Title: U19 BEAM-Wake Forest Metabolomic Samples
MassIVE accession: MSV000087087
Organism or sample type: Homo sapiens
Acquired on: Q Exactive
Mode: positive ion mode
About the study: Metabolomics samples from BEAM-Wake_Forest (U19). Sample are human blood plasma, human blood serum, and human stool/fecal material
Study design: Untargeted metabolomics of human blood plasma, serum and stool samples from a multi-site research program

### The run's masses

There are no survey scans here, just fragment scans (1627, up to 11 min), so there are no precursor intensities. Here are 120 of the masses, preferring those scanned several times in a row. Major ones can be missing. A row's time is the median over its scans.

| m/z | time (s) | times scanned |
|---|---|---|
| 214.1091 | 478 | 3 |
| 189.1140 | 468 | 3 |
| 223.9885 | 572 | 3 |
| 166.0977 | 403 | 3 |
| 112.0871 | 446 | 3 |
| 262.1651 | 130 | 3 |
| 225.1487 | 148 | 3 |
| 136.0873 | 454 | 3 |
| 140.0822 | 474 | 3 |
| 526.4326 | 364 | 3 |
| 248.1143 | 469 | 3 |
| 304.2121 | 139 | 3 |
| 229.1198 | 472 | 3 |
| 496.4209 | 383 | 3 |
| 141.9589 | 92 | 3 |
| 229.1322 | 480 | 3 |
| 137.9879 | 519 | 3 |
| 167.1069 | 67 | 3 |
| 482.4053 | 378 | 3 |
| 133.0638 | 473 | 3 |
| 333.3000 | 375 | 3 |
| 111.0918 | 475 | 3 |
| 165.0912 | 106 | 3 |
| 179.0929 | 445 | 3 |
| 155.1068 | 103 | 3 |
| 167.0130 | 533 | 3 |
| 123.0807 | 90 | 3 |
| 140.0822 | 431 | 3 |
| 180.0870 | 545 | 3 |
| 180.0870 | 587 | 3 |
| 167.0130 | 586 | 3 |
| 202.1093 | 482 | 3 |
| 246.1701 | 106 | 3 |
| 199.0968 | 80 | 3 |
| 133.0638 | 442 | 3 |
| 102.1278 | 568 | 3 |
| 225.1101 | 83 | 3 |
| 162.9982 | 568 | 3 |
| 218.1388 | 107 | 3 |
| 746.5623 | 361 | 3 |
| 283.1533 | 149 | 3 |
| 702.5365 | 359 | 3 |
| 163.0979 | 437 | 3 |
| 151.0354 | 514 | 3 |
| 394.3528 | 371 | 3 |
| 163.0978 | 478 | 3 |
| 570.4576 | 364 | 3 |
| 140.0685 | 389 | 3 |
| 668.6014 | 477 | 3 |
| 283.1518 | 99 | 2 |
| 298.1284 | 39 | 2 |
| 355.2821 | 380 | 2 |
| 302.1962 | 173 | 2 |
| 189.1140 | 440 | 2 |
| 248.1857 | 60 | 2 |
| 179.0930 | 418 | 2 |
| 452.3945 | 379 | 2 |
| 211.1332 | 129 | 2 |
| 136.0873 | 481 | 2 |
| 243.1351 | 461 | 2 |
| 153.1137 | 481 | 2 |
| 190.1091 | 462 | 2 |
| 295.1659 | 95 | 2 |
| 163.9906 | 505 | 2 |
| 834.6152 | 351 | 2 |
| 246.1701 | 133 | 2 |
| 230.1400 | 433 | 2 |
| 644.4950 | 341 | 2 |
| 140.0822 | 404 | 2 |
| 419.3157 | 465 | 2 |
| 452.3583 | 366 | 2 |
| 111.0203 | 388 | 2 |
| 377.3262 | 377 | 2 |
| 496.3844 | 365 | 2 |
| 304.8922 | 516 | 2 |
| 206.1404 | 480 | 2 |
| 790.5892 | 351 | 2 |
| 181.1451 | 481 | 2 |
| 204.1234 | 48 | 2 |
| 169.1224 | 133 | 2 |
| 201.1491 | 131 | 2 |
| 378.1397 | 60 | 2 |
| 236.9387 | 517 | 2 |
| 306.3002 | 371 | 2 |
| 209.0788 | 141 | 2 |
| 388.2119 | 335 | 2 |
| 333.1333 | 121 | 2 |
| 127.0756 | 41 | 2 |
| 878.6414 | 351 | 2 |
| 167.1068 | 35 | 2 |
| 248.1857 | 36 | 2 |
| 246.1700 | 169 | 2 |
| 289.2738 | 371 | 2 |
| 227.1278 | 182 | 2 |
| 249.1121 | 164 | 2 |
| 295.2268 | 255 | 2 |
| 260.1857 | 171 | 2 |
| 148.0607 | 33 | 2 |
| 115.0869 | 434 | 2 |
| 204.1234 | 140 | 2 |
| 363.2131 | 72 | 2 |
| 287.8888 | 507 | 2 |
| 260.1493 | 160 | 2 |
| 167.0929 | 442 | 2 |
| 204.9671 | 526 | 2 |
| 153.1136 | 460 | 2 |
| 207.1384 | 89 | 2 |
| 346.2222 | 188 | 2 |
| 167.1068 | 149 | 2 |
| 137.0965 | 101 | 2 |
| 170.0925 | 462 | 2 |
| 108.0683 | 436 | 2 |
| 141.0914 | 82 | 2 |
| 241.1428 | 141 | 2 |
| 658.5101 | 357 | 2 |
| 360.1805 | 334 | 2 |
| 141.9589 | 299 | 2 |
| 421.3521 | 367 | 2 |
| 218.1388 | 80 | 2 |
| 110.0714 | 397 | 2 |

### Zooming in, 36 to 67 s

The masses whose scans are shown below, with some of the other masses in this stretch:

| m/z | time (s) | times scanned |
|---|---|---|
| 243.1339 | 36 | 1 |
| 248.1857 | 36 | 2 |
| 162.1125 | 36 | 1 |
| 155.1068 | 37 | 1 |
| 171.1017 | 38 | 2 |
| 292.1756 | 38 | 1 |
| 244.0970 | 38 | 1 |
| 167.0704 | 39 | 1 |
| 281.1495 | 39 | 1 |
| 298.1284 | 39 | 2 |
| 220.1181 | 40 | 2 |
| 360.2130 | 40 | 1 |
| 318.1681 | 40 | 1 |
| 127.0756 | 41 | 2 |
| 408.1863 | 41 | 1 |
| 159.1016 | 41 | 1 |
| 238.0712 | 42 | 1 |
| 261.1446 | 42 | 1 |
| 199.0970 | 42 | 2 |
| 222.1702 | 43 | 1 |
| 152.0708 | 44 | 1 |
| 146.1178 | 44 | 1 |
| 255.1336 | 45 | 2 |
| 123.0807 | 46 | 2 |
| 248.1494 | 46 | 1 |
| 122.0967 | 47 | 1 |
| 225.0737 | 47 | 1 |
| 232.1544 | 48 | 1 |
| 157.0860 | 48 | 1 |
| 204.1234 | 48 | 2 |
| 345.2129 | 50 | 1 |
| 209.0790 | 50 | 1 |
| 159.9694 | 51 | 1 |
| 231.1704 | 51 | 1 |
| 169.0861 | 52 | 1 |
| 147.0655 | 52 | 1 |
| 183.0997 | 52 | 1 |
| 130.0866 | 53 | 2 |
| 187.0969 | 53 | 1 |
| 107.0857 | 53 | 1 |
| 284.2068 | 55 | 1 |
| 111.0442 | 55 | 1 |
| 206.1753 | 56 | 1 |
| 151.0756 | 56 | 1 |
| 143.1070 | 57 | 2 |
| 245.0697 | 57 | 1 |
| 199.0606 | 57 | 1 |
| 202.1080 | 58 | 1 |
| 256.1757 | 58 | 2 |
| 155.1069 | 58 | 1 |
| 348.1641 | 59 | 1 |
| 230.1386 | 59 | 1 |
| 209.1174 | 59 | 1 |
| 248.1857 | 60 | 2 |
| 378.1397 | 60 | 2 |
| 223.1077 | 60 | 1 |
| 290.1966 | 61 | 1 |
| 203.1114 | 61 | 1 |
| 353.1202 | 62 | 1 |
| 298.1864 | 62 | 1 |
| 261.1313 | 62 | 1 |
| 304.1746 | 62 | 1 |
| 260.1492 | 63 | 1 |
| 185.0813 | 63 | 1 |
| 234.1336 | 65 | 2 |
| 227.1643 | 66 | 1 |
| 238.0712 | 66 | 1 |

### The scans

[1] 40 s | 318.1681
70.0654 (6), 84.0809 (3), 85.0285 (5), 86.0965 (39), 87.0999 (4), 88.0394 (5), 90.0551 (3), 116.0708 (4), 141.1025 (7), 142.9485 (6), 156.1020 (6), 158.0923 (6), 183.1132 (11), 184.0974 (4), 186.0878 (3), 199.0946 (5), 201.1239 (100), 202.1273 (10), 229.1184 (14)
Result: Low-mass fragments fit 158.0923 C6H12N3O2+, 156.1020 C8H14NO2+, 141.1025 C7H13N2O+, 86.0965 C5H12N+, 85.0285 C4H5O2+, 70.0654 C4H8N+. Possible markers: 86.0965 (leucine or isoleucine immonium).

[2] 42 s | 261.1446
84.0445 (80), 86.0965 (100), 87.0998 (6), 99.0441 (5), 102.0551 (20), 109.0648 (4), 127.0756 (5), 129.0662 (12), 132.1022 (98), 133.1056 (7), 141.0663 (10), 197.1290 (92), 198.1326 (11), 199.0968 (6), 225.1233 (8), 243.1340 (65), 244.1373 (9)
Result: Ion C11H21N2O5+, likely [M+H]+ of C11H20N2O5; structure open. Class: Carboxylic acids and derivatives.
Possible structures for C11H20N2O5 [M+H]+ (probability):
  glutamylisoleucine, CCC(C)C(NC(=O)C(N)CCC(=O)O)C(=O)O: 0.43
  Glu-Leu, CC(C)CC(NC(=O)C(N)CCC(=O)O)C(=O)O: 0.03
  gamma-Glu-Ile, CCC(C)C(NC(=O)CCC(N)C(=O)O)C(=O)O: 0.03
  none of these: 0.51
Peaks:
  84.0445 C4H6NO+
  86.0965 C5H12N+
  99.0441 C5H7O2+
  102.0551 C4H8NO2+
  127.0756 C7H11O2+
  129.0662 C5H9N2O2+
  132.1022 C6H14NO2+
  141.0663 C6H9N2O2+
  197.1290 C10H17N2O2+
  199.0968 C10H15O4+
  225.1233 C11H17N2O3+
  243.1340 C11H19N2O4+

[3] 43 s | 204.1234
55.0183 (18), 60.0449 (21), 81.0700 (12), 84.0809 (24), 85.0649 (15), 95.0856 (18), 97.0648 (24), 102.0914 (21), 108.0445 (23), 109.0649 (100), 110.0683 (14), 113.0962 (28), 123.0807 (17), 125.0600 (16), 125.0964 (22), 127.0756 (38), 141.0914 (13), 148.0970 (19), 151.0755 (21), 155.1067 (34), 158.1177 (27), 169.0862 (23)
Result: Ion formula C9H18NO4+; adduct and structure open.
Peaks:
  55.0183 C3H3O+
  60.0449 C2H6NO+
  81.0700 C6H9+
  84.0809 C5H10N+
  85.0649 C5H9O+
  95.0856 C7H11+
  97.0648 C6H9O+
  102.0914 C5H12NO+
  108.0445 C6H6NO+
  109.0649 C7H9O+
  113.0962 C7H13O+
  123.0807 C8H11O+
  125.0600 C7H9O2+
  125.0964 C8H13O+
  127.0756 C7H11O2+
  141.0914 C8H13O2+
  148.0970 C6H14NO3+
  151.0755 C9H11O2+
  158.1177 C8H16NO2+
  169.0862 C9H13O3+

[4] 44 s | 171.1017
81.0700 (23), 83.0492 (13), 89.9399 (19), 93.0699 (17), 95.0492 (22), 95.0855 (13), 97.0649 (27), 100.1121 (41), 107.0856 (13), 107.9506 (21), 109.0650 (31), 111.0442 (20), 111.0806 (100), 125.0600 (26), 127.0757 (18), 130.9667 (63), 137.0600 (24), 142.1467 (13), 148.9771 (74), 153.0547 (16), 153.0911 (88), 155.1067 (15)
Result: Ion C9H15O3+, likely [M+H]+ of C9H14O3; structure open.
Possible structures for C9H14O3 [M+H]+ (probability):
  4-hydroxybut-2-enyl 2-methylbut-2-enoate, CC=C(C)C(=O)OCC=CCO: 0.12
  4-hydroxybut-2-enyl 3-methylbut-2-enoate, CC(C)=CC(=O)OCC=CCO: 0.05
  none of these: 0.83
Peaks:
  81.0700 C6H9+
  83.0492 C5H7O+
  93.0699 C7H9+
  95.0492 C6H7O+
  95.0855 C7H11+
  97.0649 C6H9O+
  107.0856 C8H11+
  109.0650 C7H9O+
  111.0442 C6H7O2+
  111.0806 C7H11O+
  125.0600 C7H9O2+
  127.0757 C7H11O2+
  137.0600 C8H9O2+
  153.0911 C9H13O2+

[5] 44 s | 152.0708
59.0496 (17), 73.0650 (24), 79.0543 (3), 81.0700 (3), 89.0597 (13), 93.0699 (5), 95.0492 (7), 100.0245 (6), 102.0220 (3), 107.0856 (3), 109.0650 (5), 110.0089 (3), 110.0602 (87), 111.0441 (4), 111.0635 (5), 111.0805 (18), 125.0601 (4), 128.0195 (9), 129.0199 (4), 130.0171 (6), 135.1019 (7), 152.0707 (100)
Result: Ion C8H10NO2+, likely [M+H]+ of C8H9NO2; structure open.
Possible structures for C8H9NO2 [M+H]+ (probability):
  Acetaminophen, CC(=O)Nc1ccc(O)cc1: 0.47
  none of these: 0.53
Peaks:
  59.0496 C3H7O+
  93.0699 C7H9+
  95.0492 C6H7O+
  109.0650 C7H9O+
  110.0602 C6H8NO+
  111.0441 C6H7O2+
  125.0601 C7H9O2+
  152.0707 precursor

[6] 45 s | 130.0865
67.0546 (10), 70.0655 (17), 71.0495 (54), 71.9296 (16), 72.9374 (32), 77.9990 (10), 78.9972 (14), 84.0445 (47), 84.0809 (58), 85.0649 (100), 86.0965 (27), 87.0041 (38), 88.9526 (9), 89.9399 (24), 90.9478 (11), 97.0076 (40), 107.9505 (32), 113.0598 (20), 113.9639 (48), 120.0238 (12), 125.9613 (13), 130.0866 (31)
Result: Ion C6H12NO2+, likely [M+H]+ of C6H11NO2; structure open.
Peaks:
  67.0546 C5H7+
  70.0655 C4H8N+
  71.0495 C4H7O+
  84.0445 C4H6NO+
  84.0809 C5H10N+
  85.0649 C5H9O+
  86.0965 C5H12N+
  113.0598 C6H9O2+
  130.0866 precursor

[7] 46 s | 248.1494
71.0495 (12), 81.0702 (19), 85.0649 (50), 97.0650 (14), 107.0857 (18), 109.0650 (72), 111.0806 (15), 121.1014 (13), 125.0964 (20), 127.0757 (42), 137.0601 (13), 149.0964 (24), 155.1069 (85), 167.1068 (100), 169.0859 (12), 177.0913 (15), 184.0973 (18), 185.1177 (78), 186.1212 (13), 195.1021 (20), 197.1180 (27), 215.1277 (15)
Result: Best ion formula, uncertain: C11H22NO5+.
Peaks:
  71.0495 C4H7O+
  81.0702 C6H9+
  85.0649 C5H9O+
  97.0650 C6H9O+
  107.0857 C8H11+
  109.0650 C7H9O+
  111.0806 C7H11O+
  121.1014 C9H13+
  125.0964 C8H13O+
  127.0757 C7H11O2+
  137.0601 C8H9O2+
  149.0964 C10H13O+
  155.1069 C9H15O2+
  167.1068 C10H15O2+
  169.0859 C9H13O3+
  177.0913 C11H13O2+
  184.0973 C9H14NO3+
  185.1177 C10H17O3+
  195.1021 C11H15O3+

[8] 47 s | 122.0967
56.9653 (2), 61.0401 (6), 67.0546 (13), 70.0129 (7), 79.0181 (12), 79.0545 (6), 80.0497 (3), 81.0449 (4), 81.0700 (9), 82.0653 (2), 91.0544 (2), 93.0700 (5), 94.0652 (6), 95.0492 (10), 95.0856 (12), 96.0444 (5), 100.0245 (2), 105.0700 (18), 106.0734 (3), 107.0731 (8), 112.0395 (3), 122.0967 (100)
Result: Ion formula C8H12N+; adduct and structure open. A better scan would help confirm this.
Peaks:
  67.0546 C5H7+
  79.0545 C6H7+
  80.0497 C5H6N+
  81.0700 C6H9+
  82.0653 C5H8N+
  91.0544 C7H7+
  93.0700 C7H9+
  94.0652 C6H8N+
  95.0856 C7H11+
  105.0700 C8H9+
  107.0731 C7H9N+•
  122.0967 precursor

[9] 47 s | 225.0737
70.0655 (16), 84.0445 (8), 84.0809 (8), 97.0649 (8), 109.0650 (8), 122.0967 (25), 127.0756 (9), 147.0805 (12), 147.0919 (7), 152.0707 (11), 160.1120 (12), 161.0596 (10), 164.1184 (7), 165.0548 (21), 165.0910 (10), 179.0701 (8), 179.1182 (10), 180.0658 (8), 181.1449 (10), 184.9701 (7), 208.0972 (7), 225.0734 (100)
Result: Low-mass fragments fit 152.0707 C8H10NO2+, 127.0756 C7H11O2+, 109.0650 C7H9O+, 97.0649 C6H9O+, 84.0445 C4H6NO+, 70.0655 C4H8N+. Possible markers: 84.0445 (glutamate or glutamine fragment), 70.0655 (proline immonium).

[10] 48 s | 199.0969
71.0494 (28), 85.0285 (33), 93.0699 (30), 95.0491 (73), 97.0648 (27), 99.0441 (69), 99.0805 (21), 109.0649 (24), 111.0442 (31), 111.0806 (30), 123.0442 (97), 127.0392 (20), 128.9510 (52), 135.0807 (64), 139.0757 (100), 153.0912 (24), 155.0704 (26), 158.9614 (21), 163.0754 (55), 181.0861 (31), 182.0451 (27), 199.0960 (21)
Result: Precursor ion composition C10H15O4+; no structure assigned.
Peaks:
  71.0494 C4H7O+
  85.0285 C4H5O2+
  93.0699 C7H9+
  95.0491 C6H7O+
  97.0648 C6H9O+
  99.0441 C5H7O2+
  99.0805 C6H11O+
  109.0649 C7H9O+
  111.0442 C6H7O2+
  111.0806 C7H11O+
  123.0442 C7H7O2+
  127.0392 C6H7O3+
  135.0807 C9H11O+
  139.0757 C8H11O2+
  153.0912 C9H13O2+
  155.0704 C8H11O3+
  163.0754 C10H11O2+
  181.0861 C10H13O3+
  199.0960 precursor

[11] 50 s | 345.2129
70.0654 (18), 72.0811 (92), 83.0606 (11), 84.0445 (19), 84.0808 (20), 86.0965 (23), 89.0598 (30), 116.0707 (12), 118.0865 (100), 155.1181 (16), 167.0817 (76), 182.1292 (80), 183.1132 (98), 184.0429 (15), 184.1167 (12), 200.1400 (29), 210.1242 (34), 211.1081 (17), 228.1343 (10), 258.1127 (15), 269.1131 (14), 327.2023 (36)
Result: Ion C15H29N4O5+, likely [M+H]+ of C15H28N4O5; structure open.
Possible structures for C15H28N4O5 [M+H]+ (probability):
  Gln-Val-Val, CC(C)C(NC(=O)C(NC(=O)C(N)CCC(N)=O)C(C)C)C(=O)O: 0.23
  none of these: 0.77
Peaks:
  70.0654 C4H8N+
  72.0811 C4H10N+
  83.0606 C4H7N2+
  84.0445 C4H6NO+
  84.0808 C5H10N+
  86.0965 C5H12N+
  89.0598 C4H9O2+
  116.0707 C5H10NO2+
  118.0865 C5H12NO2+
  155.1181 C8H15N2O+
  167.0817 C8H11N2O2+
  182.1292 C9H16N3O+
  183.1132 C9H15N2O2+
  200.1400 C9H18N3O2+
  210.1242 C10H16N3O2+
  211.1081 C10H15N2O3+
  228.1343 C10H18N3O3+
  327.2023 C15H27N4O4+

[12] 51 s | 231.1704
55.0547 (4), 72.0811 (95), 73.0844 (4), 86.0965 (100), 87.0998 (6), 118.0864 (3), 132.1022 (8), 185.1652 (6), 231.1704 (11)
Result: Putatively ValylIsoleucine (C11H22N2O3, [M+H]+): CCC(C)C(NC(=O)C(N)C(C)C)C(=O)O The isomer Leucylvaline (CC(C)CC(N)C(=O)NC(C(=O)O)C(C)C) fits about as well. Compound class: Carboxylic acids and derivatives.
Peaks:
  55.0547 C4H7+
  72.0811 C4H10N+
  86.0965 C5H12N+
  132.1022 C6H14NO2+
  185.1652 C10H21N2O+
  231.1704 precursor

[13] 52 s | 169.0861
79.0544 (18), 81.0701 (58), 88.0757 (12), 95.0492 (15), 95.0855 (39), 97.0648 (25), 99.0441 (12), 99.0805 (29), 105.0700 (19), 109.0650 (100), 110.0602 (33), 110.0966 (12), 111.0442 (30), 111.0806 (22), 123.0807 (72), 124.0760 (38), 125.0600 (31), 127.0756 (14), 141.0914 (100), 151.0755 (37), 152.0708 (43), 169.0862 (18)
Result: Ion formula C9H13O3+; adduct and structure open.
Peaks:
  79.0544 C6H7+
  81.0701 C6H9+
  95.0492 C6H7O+
  95.0855 C7H11+
  97.0648 C6H9O+
  99.0441 C5H7O2+
  99.0805 C6H11O+
  105.0700 C8H9+
  109.0650 C7H9O+
  111.0442 C6H7O2+
  111.0806 C7H11O+
  123.0807 C8H11O+
  125.0600 C7H9O2+
  127.0756 C7H11O2+
  141.0914 C8H13O2+
  151.0755 C9H11O2+
  169.0862 precursor

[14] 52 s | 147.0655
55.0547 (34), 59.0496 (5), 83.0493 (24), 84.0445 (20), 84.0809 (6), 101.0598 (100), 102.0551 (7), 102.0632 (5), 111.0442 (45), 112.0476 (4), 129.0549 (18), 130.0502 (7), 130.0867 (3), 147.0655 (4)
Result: Neutral formula C6H10O4 ([M+H]+); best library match adipic acid, SMILES O=C(O)CCCCC(=O)O. Class: Fatty Acyls.
Peaks:
  55.0547 C4H7+
  59.0496 C3H7O+
  83.0493 C5H7O+
  101.0598 C5H9O2+
  111.0442 C6H7O2+
  129.0549 C6H9O3+
  147.0655 precursor

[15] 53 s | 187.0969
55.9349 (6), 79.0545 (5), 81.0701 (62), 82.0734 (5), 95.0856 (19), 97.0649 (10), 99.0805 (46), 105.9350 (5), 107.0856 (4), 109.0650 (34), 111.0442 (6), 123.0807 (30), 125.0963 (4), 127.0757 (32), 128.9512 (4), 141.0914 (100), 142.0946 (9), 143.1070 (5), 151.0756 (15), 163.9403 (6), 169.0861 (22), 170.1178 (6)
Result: Ion formula C9H15O4+; adduct and structure open.
Peaks:
  79.0545 C6H7+
  81.0701 C6H9+
  95.0856 C7H11+
  97.0649 C6H9O+
  99.0805 C6H11O+
  107.0856 C8H11+
  109.0650 C7H9O+
  111.0442 C6H7O2+
  123.0807 C8H11O+
  127.0757 C7H11O2+
  141.0914 C8H13O2+
  143.1070 C8H15O2+
  151.0756 C9H11O2+
  169.0861 C9H13O3+

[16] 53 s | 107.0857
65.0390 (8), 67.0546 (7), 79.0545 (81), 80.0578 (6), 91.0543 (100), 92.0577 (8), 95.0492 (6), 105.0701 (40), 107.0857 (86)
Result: Ion formula C8H11+; adduct and structure open.
Peaks:
  65.0390 C5H5+
  67.0546 C5H7+
  79.0545 C6H7+
  91.0543 C7H7+
  107.0857 precursor

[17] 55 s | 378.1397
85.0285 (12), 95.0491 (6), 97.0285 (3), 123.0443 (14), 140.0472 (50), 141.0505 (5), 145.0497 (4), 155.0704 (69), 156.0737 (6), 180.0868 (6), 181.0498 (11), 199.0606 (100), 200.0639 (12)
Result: [M+NH4]+ of C15H20O10: Glucosyringic acid, COc1cc(C(=O)O)cc(OC)c1OC1OC(CO)C(O)C(O)C1O, or an isomer much like it. Class: Tannins.
Possible structures for C15H20O10 [M+NH4]+ (probability):
  Glucosyringic acid, COc1cc(C(=O)O)cc(OC)c1OC1OC(CO)C(O)C(O)C1O: 0.40
  Benzoic acid + 1O, 2MeO, O-Hex, COc1cc(C(=O)OC2OC(CO)C(O)C(O)C2O)cc(OC)c1O: 0.12
  none of these: 0.48
Peaks:
  85.0285 C4H5O2+
  95.0491 C6H7O+
  123.0443 C7H7O2+
  140.0472 C7H8O3+•
  155.0704 C8H11O3+
  180.0868 C6H14NO5+
  181.0498 C9H9O4+
  199.0606 C9H11O5+

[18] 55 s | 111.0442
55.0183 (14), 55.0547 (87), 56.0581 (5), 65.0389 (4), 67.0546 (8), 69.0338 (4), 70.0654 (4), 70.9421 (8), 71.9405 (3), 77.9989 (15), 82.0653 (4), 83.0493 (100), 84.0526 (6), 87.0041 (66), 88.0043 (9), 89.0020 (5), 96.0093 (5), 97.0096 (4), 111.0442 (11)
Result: Elutes with scan 14, and together they fit one molecule, C6H10O4, as [M+H]+ there and [M+H-2H2O]+ here. That would make the ion C6H7O2+.
Peaks:
  55.0183 C3H3O+
  55.0547 C4H7+
  67.0546 C5H7+
  83.0493 C5H7O+
  111.0442 precursor

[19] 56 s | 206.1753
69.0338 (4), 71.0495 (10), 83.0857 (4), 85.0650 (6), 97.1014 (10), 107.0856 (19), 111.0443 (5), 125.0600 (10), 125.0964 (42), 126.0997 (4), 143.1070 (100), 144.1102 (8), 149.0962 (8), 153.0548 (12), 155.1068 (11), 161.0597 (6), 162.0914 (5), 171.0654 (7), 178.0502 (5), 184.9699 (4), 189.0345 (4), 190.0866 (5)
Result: Ion C10H24NO3+, likely [M+NH4]+ of C10H20O3; structure open.
Peaks:
  69.0338 C4H5O+
  71.0495 C4H7O+
  85.0650 C5H9O+
  97.1014 C7H13+
  107.0856 C8H11+
  125.0964 C8H13O+
  143.1070 C8H15O2+

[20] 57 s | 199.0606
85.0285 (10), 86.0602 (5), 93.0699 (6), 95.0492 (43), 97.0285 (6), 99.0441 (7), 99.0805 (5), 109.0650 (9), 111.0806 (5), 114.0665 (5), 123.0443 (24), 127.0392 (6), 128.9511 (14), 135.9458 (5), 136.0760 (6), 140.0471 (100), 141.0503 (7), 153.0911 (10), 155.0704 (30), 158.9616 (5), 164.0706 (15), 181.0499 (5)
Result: Formula C9H10O5, ion [M+H]+. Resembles Syringic acid (COc1cc(C(=O)O)cc(OC)c1O) but not peak for peak; possibly an isomer. Belongs to Benzenoids / Benzene and substituted derivatives.
Peaks:
  95.0492 C6H7O+
  123.0443 C7H7O2+
  127.0392 C6H7O3+
  140.0471 C7H8O3+•
  155.0704 C8H11O3+
  181.0499 C9H9O4+

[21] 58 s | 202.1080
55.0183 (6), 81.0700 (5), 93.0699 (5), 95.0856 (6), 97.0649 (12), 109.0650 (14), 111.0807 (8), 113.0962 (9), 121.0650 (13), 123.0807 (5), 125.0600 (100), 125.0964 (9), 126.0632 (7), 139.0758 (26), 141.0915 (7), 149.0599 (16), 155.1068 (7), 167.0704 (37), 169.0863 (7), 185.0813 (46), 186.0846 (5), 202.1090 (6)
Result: Ion C9H16NO4+, likely [M+NH4]+ of C9H12O4; structure open.
Peaks:
  55.0183 C3H3O+
  81.0700 C6H9+
  93.0699 C7H9+
  95.0856 C7H11+
  97.0649 C6H9O+
  109.0650 C7H9O+
  111.0807 C7H11O+
  113.0962 C7H13O+
  121.0650 C8H9O+
  123.0807 C8H11O+
  125.0600 C7H9O2+
  125.0964 C8H13O+
  139.0758 C8H11O2+
  141.0915 C8H13O2+
  149.0599 C9H9O2+
  167.0704 C9H11O3+
  185.0813 C9H13O4+
  202.1090 precursor

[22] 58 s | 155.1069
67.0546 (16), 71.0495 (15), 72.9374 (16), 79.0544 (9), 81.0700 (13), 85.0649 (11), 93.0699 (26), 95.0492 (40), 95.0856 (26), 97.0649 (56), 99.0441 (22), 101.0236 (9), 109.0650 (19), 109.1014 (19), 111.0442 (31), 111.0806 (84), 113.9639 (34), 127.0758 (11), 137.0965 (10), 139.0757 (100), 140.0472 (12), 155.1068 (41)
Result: Ion formula C9H15O2+; adduct and structure open.
Peaks:
  67.0546 C5H7+
  71.0495 C4H7O+
  79.0544 C6H7+
  81.0700 C6H9+
  85.0649 C5H9O+
  93.0699 C7H9+
  95.0492 C6H7O+
  95.0856 C7H11+
  97.0649 C6H9O+
  99.0441 C5H7O2+
  109.0650 C7H9O+
  109.1014 C8H13+
  111.0442 C6H7O2+
  111.0806 C7H11O+
  127.0758 C7H11O2+
  137.0965 C9H13O+
  139.0757 C8H11O2+
  155.1068 precursor

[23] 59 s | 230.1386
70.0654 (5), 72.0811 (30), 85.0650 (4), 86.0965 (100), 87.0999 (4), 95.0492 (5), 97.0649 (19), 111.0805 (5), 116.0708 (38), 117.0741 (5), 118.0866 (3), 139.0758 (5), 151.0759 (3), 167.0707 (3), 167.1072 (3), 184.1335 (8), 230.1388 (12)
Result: Ion formula C11H20NO4+; adduct and structure open. Class: Carboxylic acids and derivatives.
Peaks:
  70.0654 C4H8N+
  72.0811 C4H10N+
  86.0965 C5H12N+
  95.0492 C6H7O+
  97.0649 C6H9O+
  111.0805 C7H11O+
  116.0708 C5H10NO2+
  139.0758 C8H11O2+
  184.1335 C10H18NO2+
  230.1388 precursor

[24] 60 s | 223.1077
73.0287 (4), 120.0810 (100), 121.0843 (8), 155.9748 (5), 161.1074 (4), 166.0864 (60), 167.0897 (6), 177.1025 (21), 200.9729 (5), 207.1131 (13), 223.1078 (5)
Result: [M+H]+ of C11H14N2O3. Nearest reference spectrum Glycyl-L-phenylalanine, NCC(=O)NC(Cc1ccccc1)C(=O)O; the fit is partial, so an isomer is as likely. Belongs to Carboxylic acids and derivatives.
Peaks:
  120.0810 C8H10N+
  166.0864 C9H12NO2+
  177.1025 C10H13N2O+
  223.1078 precursor

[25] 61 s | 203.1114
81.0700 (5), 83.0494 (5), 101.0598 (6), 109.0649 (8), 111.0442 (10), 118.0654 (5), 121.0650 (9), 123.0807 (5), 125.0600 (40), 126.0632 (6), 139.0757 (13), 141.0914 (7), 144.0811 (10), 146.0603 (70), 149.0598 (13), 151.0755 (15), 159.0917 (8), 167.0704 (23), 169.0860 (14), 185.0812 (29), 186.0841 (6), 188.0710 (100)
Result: Best ion formula, uncertain: C9H16NO4+. The selected precursor is its M+1 isotope peak.

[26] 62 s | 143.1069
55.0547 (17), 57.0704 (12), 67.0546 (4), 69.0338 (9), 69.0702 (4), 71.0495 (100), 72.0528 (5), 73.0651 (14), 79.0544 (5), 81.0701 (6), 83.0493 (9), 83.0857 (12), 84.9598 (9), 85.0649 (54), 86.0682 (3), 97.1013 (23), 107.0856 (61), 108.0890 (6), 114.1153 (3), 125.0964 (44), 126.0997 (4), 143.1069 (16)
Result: Ion formula C8H15O2+; adduct and structure open.
Peaks:
  55.0547 C4H7+
  57.0704 C4H9+
  67.0546 C5H7+
  69.0338 C4H5O+
  71.0495 C4H7O+
  73.0651 C4H9O+
  79.0544 C6H7+
  81.0701 C6H9+
  83.0493 C5H7O+
  83.0857 C6H11+
  85.0649 C5H9O+
  97.1013 C7H13+
  107.0856 C8H11+
  125.0964 C8H13O+
  143.1069 precursor

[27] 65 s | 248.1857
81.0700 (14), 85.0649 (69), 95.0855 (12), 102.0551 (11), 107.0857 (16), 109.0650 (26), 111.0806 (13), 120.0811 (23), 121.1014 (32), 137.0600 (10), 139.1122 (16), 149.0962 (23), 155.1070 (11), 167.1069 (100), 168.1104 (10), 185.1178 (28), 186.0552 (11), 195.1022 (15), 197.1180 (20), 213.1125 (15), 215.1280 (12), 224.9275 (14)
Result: Ion formula C12H26NO4+; adduct and structure open.
Peaks:
  81.0700 C6H9+
  85.0649 C5H9O+
  95.0855 C7H11+
  107.0857 C8H11+
  109.0650 C7H9O+
  111.0806 C7H11O+
  121.1014 C9H13+
  139.1122 C9H15O+
  149.0962 C10H13O+
  155.1070 C9H15O2+
  167.1069 C10H15O2+
  185.1178 C10H17O3+

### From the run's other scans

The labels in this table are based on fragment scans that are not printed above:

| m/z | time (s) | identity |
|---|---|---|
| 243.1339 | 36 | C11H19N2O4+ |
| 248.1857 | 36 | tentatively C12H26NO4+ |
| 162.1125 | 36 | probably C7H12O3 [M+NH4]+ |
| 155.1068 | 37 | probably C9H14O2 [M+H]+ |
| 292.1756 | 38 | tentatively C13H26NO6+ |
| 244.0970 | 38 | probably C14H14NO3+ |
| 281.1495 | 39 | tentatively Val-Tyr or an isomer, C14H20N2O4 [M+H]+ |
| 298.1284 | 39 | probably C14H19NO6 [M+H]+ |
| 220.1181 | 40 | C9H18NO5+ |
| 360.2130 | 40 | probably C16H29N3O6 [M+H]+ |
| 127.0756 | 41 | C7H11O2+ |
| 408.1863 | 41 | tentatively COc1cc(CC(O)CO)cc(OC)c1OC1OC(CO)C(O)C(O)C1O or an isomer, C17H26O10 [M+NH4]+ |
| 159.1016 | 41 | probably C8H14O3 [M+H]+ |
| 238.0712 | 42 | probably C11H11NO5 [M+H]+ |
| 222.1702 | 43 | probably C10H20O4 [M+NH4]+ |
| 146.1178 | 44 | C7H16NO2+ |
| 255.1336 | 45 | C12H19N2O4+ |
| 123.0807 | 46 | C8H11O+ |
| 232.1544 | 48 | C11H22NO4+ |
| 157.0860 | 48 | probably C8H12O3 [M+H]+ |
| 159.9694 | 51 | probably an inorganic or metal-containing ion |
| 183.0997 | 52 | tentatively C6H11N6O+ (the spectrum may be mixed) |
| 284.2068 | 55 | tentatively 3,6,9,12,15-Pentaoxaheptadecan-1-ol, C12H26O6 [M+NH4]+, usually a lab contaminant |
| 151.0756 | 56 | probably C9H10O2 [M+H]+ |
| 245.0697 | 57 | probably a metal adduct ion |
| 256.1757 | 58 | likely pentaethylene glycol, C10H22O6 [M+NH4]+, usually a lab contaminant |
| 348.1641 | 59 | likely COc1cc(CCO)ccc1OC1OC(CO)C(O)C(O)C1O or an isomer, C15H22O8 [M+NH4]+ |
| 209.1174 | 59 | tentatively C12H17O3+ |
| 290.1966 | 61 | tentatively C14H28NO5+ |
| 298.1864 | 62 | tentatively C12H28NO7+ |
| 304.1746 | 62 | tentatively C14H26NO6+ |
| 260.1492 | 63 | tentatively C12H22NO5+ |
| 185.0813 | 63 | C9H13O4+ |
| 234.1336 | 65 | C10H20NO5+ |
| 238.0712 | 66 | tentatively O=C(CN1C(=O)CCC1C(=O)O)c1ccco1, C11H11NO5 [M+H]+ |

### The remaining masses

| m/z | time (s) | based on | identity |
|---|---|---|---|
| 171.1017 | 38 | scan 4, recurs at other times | probably C9H14O3 [M+H]+ (perhaps background, or a peak's tail) |
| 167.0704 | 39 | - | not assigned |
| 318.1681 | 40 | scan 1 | not assigned |
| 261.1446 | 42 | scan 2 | probably C11H20N2O5 [M+H]+ |
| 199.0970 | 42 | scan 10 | C10H15O4+ |
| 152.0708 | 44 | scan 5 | probably C8H9NO2 [M+H]+ |
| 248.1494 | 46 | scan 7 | tentatively C11H22NO5+ |
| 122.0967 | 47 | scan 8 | probably C8H12N+ |
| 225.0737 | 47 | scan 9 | not assigned |
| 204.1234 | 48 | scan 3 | C9H18NO4+ |
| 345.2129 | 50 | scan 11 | probably C15H28N4O5 [M+H]+ |
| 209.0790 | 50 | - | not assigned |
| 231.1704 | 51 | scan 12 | putatively ValylIsoleucine or an isomer, C11H22N2O3 [M+H]+ |
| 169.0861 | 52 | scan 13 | C9H13O3+ |
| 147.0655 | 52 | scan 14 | putatively adipic acid, C6H10O4 [M+H]+ |
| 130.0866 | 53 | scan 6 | probably C6H11NO2 [M+H]+ |
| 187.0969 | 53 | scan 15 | C9H15O4+ |
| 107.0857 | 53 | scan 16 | C8H11+ |
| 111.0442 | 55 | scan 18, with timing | probably [M+H-2H2O]+ of the molecule that gives 147.0655 (putatively adipic acid) |
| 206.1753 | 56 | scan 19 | probably C10H20O3 [M+NH4]+ |
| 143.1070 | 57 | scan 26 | C8H15O2+ |
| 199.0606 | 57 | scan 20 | tentatively Syringic acid or an isomer, C9H10O5 [M+H]+ |
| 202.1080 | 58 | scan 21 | probably C9H12O4 [M+NH4]+ |
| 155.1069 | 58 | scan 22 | C9H15O2+ |
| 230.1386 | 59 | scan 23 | C11H20NO4+ |
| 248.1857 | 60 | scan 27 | C12H26NO4+ |
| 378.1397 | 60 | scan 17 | Glucosyringic acid or an isomer, C15H20O10 [M+NH4]+ |
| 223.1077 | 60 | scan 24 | tentatively Glycyl-L-phenylalanine or an isomer, C11H14N2O3 [M+H]+ |
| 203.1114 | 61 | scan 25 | perhaps an isotope peak of C9H16NO4+ |
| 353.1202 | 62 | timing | probably [M+Na]+ of the molecule that gives 348.1641 (likely COc1cc(CCO)ccc1OC1OC(CO)C(O)C(O)C1O or an isomer) |
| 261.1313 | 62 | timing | probably [M+Na]+ of the molecule that gives 256.1757 (likely pentaethylene glycol), usually a lab contaminant |
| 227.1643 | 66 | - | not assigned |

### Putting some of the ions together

- At 52 s, 2 masses probably come from one molecule, putatively adipic acid (C6H10O4): 147.0655 [M+H]+ and 111.0442 [M+H-2H2O]+.
- At 58 s, 2 masses probably come from one molecule, likely pentaethylene glycol (C10H22O6), usually a lab contaminant: 256.1757 [M+NH4]+ and 261.1313 [M+Na]+.
- At 59 s, 2 masses probably come from one molecule, likely COc1cc(CCO)ccc1OC1OC(CO)C(O)C(O)C1O or an isomer (C15H22O8): 348.1641 [M+NH4]+ and 353.1202 [M+Na]+.